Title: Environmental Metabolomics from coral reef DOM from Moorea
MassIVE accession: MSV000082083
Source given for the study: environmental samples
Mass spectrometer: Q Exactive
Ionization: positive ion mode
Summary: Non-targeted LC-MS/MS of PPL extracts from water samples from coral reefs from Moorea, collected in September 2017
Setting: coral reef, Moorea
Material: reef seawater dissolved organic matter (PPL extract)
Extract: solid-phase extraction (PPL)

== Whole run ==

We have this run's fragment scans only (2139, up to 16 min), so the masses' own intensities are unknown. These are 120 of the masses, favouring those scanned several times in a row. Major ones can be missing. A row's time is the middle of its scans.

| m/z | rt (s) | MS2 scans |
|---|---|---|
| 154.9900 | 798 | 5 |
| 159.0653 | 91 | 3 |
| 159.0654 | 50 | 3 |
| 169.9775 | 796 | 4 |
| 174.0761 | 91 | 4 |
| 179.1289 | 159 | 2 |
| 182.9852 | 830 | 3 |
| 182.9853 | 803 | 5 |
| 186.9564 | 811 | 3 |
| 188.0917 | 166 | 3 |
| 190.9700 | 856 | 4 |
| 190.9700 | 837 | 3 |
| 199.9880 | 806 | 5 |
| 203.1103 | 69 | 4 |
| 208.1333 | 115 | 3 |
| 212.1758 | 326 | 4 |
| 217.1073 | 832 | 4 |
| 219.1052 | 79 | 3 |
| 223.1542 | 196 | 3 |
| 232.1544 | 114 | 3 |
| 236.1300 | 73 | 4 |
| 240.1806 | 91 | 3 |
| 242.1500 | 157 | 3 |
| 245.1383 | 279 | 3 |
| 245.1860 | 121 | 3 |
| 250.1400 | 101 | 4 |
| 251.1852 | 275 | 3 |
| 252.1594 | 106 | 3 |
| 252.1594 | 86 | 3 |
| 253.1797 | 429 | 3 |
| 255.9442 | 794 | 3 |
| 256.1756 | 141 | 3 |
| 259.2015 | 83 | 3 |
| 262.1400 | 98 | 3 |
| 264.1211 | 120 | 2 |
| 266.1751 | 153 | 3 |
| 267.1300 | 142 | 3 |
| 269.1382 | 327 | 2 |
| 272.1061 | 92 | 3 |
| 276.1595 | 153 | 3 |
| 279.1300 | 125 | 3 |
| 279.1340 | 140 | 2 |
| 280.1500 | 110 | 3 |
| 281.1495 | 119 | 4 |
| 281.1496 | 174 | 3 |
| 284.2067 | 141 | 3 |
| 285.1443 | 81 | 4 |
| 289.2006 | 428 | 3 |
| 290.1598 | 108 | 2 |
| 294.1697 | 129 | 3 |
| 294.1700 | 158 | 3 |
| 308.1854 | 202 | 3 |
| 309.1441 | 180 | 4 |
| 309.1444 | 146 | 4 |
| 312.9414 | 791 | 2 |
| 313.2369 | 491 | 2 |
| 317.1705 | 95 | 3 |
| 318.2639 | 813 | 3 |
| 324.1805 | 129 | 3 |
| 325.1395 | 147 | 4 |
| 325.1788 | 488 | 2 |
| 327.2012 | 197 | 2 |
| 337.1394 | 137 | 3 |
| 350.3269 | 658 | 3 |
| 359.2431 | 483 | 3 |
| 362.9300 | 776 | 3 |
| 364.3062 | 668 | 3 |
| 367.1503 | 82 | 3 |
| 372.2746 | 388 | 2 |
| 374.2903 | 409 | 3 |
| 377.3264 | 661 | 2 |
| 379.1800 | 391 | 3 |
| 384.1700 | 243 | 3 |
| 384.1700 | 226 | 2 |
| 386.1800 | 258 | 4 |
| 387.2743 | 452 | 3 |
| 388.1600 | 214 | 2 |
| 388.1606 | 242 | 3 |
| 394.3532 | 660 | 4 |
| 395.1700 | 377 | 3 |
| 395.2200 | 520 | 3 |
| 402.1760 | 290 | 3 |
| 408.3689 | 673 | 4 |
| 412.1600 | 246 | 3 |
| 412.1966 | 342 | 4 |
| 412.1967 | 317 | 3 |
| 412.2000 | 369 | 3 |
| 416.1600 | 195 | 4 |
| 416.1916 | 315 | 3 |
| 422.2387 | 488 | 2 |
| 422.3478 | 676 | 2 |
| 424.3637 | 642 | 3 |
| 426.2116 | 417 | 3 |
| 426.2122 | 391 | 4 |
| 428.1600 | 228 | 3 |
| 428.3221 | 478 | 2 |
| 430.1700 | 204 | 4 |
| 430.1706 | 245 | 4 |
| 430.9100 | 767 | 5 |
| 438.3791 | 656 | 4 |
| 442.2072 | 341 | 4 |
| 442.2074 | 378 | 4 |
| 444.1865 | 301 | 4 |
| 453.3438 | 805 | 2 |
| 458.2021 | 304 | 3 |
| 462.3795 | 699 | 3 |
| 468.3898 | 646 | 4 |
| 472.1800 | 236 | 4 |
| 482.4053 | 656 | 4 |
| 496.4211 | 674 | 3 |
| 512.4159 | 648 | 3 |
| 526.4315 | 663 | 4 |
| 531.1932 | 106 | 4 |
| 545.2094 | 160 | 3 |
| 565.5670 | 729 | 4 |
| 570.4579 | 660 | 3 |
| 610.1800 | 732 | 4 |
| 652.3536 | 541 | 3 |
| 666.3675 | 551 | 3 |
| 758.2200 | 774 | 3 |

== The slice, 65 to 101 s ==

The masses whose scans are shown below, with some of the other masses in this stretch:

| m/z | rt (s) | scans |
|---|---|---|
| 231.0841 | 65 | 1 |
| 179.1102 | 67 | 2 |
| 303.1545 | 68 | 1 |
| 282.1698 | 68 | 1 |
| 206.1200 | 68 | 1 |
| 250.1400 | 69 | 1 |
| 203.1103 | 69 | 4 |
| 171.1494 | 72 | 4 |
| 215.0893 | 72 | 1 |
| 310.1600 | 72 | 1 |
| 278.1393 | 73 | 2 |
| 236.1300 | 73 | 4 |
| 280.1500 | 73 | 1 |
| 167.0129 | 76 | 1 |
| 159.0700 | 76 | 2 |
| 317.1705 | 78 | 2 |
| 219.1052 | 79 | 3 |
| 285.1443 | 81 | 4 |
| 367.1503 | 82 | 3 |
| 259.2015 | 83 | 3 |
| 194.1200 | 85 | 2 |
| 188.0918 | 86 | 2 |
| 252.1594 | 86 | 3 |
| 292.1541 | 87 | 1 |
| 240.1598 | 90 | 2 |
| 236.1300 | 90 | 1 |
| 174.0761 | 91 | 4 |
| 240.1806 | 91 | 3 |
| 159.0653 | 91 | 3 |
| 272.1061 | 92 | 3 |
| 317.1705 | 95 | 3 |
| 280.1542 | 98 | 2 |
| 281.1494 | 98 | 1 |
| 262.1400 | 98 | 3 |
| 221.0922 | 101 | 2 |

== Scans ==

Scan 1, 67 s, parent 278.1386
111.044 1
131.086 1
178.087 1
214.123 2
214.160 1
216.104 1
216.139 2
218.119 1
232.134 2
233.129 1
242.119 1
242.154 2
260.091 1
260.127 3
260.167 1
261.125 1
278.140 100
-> Ion formula C15H20NO4+; adduct and structure open.

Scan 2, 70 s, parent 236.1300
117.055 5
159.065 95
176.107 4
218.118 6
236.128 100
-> Best ion formula, uncertain: C13H18NO3+.

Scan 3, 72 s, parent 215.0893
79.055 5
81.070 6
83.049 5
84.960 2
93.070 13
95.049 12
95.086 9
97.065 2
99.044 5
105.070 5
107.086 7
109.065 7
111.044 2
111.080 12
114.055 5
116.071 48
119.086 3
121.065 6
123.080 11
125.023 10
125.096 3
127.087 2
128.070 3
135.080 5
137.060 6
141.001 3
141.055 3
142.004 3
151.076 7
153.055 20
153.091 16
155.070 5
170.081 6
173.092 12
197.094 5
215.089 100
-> Best ion formula, uncertain: C8H16NaO5+.

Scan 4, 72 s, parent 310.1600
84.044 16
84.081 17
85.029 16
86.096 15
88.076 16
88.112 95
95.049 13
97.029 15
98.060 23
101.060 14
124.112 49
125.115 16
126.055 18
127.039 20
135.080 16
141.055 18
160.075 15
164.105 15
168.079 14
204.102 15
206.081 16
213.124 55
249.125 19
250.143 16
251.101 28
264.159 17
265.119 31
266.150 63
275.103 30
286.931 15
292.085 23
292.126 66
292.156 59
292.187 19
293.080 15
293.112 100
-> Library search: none. No confident formula. Fragments with one fitting formula: 126.055 C6H8NO2+, 124.112 C8H14N+, 101.060 C5H9O2+, 98.060 C5H8NO+, 97.029 C5H5O2+, 95.049 C6H7O+, 88.112 C5H14N+, 88.076 C4H10NO+, 86.096 C5H12N+, 85.029 C4H5O2+, 84.081 C5H10N+, 84.044 C4H6NO+. Possible markers: 84.081 (lysine or pipecolate immonium), 84.044 (glutamate or glutamine fragment).

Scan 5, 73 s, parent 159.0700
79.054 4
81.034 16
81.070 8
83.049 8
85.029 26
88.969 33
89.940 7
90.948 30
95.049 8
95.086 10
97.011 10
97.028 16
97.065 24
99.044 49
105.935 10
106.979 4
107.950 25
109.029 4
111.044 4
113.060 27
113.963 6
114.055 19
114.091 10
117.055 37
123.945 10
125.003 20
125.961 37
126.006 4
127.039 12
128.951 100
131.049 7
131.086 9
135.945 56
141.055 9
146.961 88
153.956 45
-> Reads as inorganic or metal-containing ion. This scan alone may not settle the call. Estimated probability 0.78.

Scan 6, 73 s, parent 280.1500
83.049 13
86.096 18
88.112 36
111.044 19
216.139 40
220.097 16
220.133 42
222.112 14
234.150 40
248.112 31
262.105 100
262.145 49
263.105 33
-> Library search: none. No confident formula. Fragments with one fitting formula: 111.044 C6H7O2+, 88.112 C5H14N+, 86.096 C5H12N+, 83.049 C5H7O+. Possible markers: 86.096 (leucine or isoleucine immonium).

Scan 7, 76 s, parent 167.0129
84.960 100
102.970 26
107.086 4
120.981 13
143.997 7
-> Reads as inorganic or metal-containing ion. Estimated probability 0.80.

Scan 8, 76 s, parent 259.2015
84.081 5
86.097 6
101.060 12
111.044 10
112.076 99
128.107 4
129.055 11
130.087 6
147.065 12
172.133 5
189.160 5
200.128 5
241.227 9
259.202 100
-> Best ion formula, uncertain: C13H27N2O3+. Estimated probability 0.84.
Peak assignments:
84.081: C5H10N+ loss of C8H17NO3
86.097: C5H12N+ loss of C8H15NO3
101.060: C5H9O2+ loss of C8H18N2O
111.044: C6H7O2+
112.076: C6H10NO+ loss of C7H17NO2
129.055: C6H9O3+ loss of C7H18N2
130.087: C6H12NO2+ loss of C7H15NO
172.133: C9H18NO2+ loss of C4H9NO
189.160: C9H21N2O2+ loss of C4H6O
200.128: C10H18NO3+ loss of C3H9N
259.202: C13H27N2O3+ precursor

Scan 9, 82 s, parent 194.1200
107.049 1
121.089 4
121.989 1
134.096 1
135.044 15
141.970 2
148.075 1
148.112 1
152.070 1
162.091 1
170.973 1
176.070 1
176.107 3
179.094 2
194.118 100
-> C11H16NO2+; most likely C11H15NO2 as [M+H]+. No structure assigned. Estimated probability 0.83.
Peak assignments:
107.049: C7H7O+ loss of C4H9NO
121.089: C8H11N+•
134.096: C9H12N+ loss of C2H4O2
135.044: C8H7O2+ loss of C3H9N
148.075: C9H10NO+ loss of C2H6O
148.112: C10H14N+ loss of CH2O2
152.070: C8H10NO2+ loss of C3H6
162.091: C10H12NO+ loss of CH4O
176.107: C11H14NO+ loss of H2O
179.094: C10H13NO2+•
194.118: C11H16NO2+ precursor

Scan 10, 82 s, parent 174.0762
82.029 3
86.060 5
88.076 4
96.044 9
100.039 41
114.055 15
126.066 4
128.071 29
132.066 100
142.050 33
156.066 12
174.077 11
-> C7H12NO4+; most likely C7H11NO4 as [M+H]+. No structure assigned. Estimated probability 0.90.
Peak assignments:
86.060: C4H8NO+ loss of C3H4O3
96.044: C5H6NO+ loss of C2H6O3
100.039: C4H6NO2+ loss of C3H6O2
114.055: C5H8NO2+ loss of C2H4O2
128.071: C6H10NO2+ loss of CH2O2
132.066: C5H10NO3+ loss of C2H2O
142.050: C6H8NO3+ loss of CH4O
156.066: C7H10NO3+ loss of H2O
174.077: C7H12NO4+ precursor

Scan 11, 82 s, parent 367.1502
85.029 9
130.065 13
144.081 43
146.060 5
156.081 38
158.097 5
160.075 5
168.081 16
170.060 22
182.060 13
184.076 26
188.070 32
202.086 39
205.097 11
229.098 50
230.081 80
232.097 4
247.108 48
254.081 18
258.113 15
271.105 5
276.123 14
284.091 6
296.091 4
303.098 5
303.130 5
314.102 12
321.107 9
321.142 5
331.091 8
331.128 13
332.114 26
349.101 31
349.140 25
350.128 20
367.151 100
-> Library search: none. Formula candidates: C17H23N2O7+ 0.92. If right, neutral C17H22N2O7, [M+H]+. Under C17H23N2O7+: fragment formulas: 349.140 C17H21N2O6+, 332.114 C17H18NO6+, 331.128 C17H19N2O5+, 314.102 C17H16NO5+, 303.098 C15H15N2O5+, 296.091 C17H14NO4+, 284.091 C16H14NO4+, 276.123 C15H18NO4+, 258.113 C15H16NO3+, 254.081 C15H12NO3+, 247.108 C13H15N2O3+, 232.097 C13H14NO3+, 230.081 C13H12NO3+, 229.098 C13H13N2O2+, 205.097 C11H13N2O2+, 202.086 C12H12NO2+, 188.070 C11H10NO2+, 184.076 C12H10NO+, 182.060 C12H8NO+, 170.060 C11H8NO+, 168.081 C12H10N+, 160.075 C10H10NO+, 158.097 C11H12N+, 156.081 C11H10N+, 146.060 C9H8NO+, 144.081 C10H10N+, 130.065 C9H8N+, 85.029 C4H5O2+. Losses from the precursor: H2O to 349.140, H2O + NH3 to 332.114, C6H10O5 to 205.097.

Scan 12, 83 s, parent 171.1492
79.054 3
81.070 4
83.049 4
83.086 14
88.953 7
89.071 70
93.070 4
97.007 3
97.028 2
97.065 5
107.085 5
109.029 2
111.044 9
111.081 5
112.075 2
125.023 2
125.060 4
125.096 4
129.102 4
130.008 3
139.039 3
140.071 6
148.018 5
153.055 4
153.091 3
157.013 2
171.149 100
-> C9H19N2O+; most likely C9H18N2O as [M+H]+. No structure assigned. Estimated probability 0.95.
Peak assignments:
79.054: C6H7+
81.070: C6H9+ loss of C3H10N2O
83.049: C5H7O+ loss of C4H12N2
83.086: C6H11+ loss of C3H8N2O
89.071: C3H9N2O+ loss of C6H10
93.070: C7H9+
97.065: C6H9O+ loss of C3H10N2
107.085: C8H11+
111.081: C7H11O+ loss of C2H8N2
125.096: C8H13O+ loss of CH6N2
129.102: C6H13N2O+ loss of C3H6
171.149: C9H19N2O+ precursor

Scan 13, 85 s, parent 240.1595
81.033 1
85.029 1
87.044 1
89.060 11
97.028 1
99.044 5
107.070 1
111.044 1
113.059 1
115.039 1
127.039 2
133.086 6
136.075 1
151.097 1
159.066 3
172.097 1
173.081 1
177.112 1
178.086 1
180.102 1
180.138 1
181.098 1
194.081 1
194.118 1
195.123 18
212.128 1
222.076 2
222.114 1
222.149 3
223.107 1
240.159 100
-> Best ion formula, uncertain: C13H22NO3+. This scan alone may not settle the call. Estimated probability 0.89.
Peak assignments:
81.033: C5H5O+ loss of C8H17NO2
85.029: C4H5O2+ loss of C9H17NO
97.028: C5H5O2+ loss of C8H17NO
99.044: C5H7O2+ loss of C8H15NO
107.070: C4H11O3+ loss of C9H11N
111.044: C6H7O2+ loss of C7H15NO
113.059: C6H9O2+ loss of C7H13NO
127.039: C6H7O3+ loss of C7H15N
180.138: C11H18NO+ loss of C2H4O2
194.118: C11H16NO2+ loss of C2H6O
222.149: C13H20NO2+ loss of H2O
240.159: C13H22NO3+ precursor

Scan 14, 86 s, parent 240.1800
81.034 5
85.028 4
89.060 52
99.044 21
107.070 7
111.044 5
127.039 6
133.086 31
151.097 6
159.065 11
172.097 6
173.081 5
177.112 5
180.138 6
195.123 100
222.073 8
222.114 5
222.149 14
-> C10H26NO5+; most likely C10H22O5 as [M+NH4]+. No structure assigned. Estimated probability 0.90.
Structure candidates for C10H22O5 [M+NH4]+, most likely first:
3,6,9,12-Tetraoxatetradecan-1-ol, CCOCCOCCOCCOCCO: 0.43
other: 0.57
Peak assignments:
81.034: C5H5O+
85.028: C4H5O2+
89.060: C4H9O2+
99.044: C5H7O2+
107.070: C4H11O3+ loss of C6H15NO2
111.044: C6H7O2+
151.097: C6H15O4+ loss of C4H11NO
177.112: C8H17O4+
195.123: C8H19O5+ loss of C2H7N

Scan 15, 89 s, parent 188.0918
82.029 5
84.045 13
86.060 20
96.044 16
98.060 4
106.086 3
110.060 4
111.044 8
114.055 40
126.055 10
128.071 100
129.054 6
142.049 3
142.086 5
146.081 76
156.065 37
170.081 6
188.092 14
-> Ion formula C8H14NO4+; adduct and structure open. Estimated probability 1.00. Likely class: Organooxygen compounds.
Peak assignments:
82.029: C4H4NO+ loss of C4H10O3
84.045: C4H6NO+ loss of C4H8O3
86.060: C4H8NO+ loss of C4H6O3
96.044: C5H6NO+ loss of C3H8O3
111.044: C6H7O2+ loss of C2H7NO2
114.055: C5H8NO2+ loss of C3H6O2
126.055: C6H8NO2+ loss of C2H6O2
128.071: C6H10NO2+ loss of C2H4O2
129.054: C6H9O3+ loss of C2H5NO
142.086: C7H12NO2+ loss of CH2O2
146.081: C6H12NO3+ loss of C2H2O
156.065: C7H10NO3+ loss of CH4O
170.081: C8H12NO3+ loss of H2O
188.092: C8H14NO4+ precursor

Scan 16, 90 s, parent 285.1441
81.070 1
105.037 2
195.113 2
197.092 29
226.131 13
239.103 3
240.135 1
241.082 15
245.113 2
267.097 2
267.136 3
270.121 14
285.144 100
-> Level 3: C13H20N2O5 | [M+H]+ | Palythene or isomer | C(C)=CNC1=C(OC)C(=NCC(=O)O)CC(O)(CO)C1 Could also be CCC=NC1=C(OC)C(=NCC(=O)O)CC(O)(CO)C1.
Peak assignments:
195.113: C10H15N2O2+ loss of C3H6O3
197.092: C9H13N2O3+ loss of C4H8O2
226.131: C11H18N2O3+•
239.103: C11H15N2O4+ loss of C2H6O
241.082: C10H13N2O5+ loss of C3H8
270.121: C12H18N2O5+•
285.144: C13H21N2O5+ precursor

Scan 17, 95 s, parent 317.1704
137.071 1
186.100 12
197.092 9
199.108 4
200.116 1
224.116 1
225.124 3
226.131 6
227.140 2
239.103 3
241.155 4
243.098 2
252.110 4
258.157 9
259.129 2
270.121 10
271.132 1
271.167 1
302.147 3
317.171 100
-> C14H25N2O6+; most likely C14H24N2O6 as [M+H]+. No structure assigned. Estimated probability 1.00.
Peak assignments:
137.071: C7H9N2O+ loss of C7H16O5
197.092: C9H13N2O3+ loss of C5H12O3
199.108: C9H15N2O3+ loss of C5H10O3
225.124: C11H17N2O3+ loss of C3H8O3
226.131: C11H18N2O3+•
227.140: C11H19N2O3+ loss of C3H6O3
239.103: C11H15N2O4+
241.155: C12H21N2O3+ loss of C2H4O3
243.098: C10H15N2O5+ loss of C4H10O
252.110: C12H16N2O4+•
259.129: C11H19N2O5+ loss of C3H6O
270.121: C12H18N2O5+•
302.147: C13H22N2O6+•
317.171: C14H25N2O6+ precursor

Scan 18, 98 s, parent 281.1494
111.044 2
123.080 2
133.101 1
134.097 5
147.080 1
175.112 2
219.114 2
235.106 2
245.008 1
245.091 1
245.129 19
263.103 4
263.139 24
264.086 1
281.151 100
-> Ion formula C14H21N2O4+; adduct and structure open. Estimated probability 1.00.
Peak assignments:
111.044: C6H7O2+ loss of C8H14N2O2
123.080: C8H11O+ loss of C6H10N2O3
134.097: C9H12N+ loss of C5H9NO4
147.080: C10H11O+ loss of C4H10N2O3
175.112: C12H15O+ loss of C2H6N2O3
219.114: C12H15N2O2+ loss of C2H6O2
245.129: C14H17N2O2+ loss of 2 H2O
263.139: C14H19N2O3+ loss of H2O
281.151: C14H21N2O4+ precursor

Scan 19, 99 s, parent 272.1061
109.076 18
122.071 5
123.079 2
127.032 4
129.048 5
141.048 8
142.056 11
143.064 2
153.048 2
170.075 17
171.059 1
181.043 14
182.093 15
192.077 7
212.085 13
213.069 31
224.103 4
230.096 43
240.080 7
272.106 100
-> C11H18N3O3S+; most likely C11H17N3O3S as [M+H]+. No structure assigned. Estimated probability 0.99. Likely class: Carboxylic acids and derivatives.
Structure candidates for C11H17N3O3S [M+H]+, most likely first:
COC(=O)C(Cc1c(SC)ncn1C)NC(C)=O (in silico): 0.11
other: 0.89
Peak assignments:
109.076: C6H9N2+ loss of C5H9NO3S
122.071: C6H8N3+ loss of C5H10O3S
127.032: C5H7N2S+ loss of C6H11NO3
129.048: C5H9N2S+ loss of C6H9NO3
141.048: C6H9N2S+ loss of C5H9NO3
153.048: C7H9N2S+ loss of C4H9NO3
170.075: C7H12N3S+ loss of C4H6O3
181.043: C8H9N2OS+ loss of C3H9NO2
182.093: C8H12N3O2+ loss of C3H6OS
192.077: C9H10N3O2+
212.085: C9H14N3OS+ loss of C2H4O2
213.069: C9H13N2O2S+ loss of C2H5NO
224.103: C10H14N3O3+ loss of CH4S
230.096: C9H16N3O2S+ loss of C2H2O
240.080: C10H14N3O2S+ loss of CH4O
272.106: C11H18N3O3S+ precursor

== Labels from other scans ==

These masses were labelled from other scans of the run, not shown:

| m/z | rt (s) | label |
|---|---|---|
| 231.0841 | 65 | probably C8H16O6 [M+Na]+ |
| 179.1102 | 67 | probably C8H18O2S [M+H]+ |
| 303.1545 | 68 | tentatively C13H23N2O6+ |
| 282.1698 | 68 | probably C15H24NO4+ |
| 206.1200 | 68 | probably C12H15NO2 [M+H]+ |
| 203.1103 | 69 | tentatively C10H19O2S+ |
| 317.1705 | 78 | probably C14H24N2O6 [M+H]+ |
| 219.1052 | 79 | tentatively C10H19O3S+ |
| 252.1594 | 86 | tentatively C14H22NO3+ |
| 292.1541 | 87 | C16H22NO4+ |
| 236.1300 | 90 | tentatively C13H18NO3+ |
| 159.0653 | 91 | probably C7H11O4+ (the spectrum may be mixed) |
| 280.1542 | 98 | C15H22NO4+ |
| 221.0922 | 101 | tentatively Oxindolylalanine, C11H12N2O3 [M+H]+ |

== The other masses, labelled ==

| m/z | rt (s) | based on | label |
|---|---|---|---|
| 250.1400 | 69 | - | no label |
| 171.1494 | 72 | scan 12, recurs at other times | probably C9H18N2O [M+H]+ (perhaps background, or a peak's tail) |
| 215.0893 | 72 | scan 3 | tentatively C8H16NaO5+ |
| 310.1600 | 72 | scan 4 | no label |
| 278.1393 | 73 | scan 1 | probably C15H20NO4+ |
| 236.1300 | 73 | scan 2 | tentatively C13H18NO3+ |
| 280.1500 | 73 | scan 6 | no label |
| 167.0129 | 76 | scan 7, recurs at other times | probably an inorganic or metal-containing ion (perhaps background, or a peak's tail) |
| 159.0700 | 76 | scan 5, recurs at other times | probably an inorganic or metal-containing ion (perhaps background, or a peak's tail) |
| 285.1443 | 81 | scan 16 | tentatively Palythene or an isomer, C13H20N2O5 [M+H]+ |
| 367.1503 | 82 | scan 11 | no label |
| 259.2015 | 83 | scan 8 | tentatively C13H27N2O3+ |
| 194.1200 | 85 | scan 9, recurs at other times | probably C11H15NO2 [M+H]+ (perhaps background, or a peak's tail) |
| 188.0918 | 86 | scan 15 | C8H14NO4+ |
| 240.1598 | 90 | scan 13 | tentatively C13H22NO3+ |
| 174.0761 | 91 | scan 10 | probably C7H11NO4 [M+H]+ |
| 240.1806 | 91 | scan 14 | probably C10H22O5 [M+NH4]+ |
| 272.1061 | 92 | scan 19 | probably C11H17N3O3S [M+H]+ |
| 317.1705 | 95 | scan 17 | probably C14H24N2O6 [M+H]+ |
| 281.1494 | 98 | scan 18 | C14H21N2O4+ |
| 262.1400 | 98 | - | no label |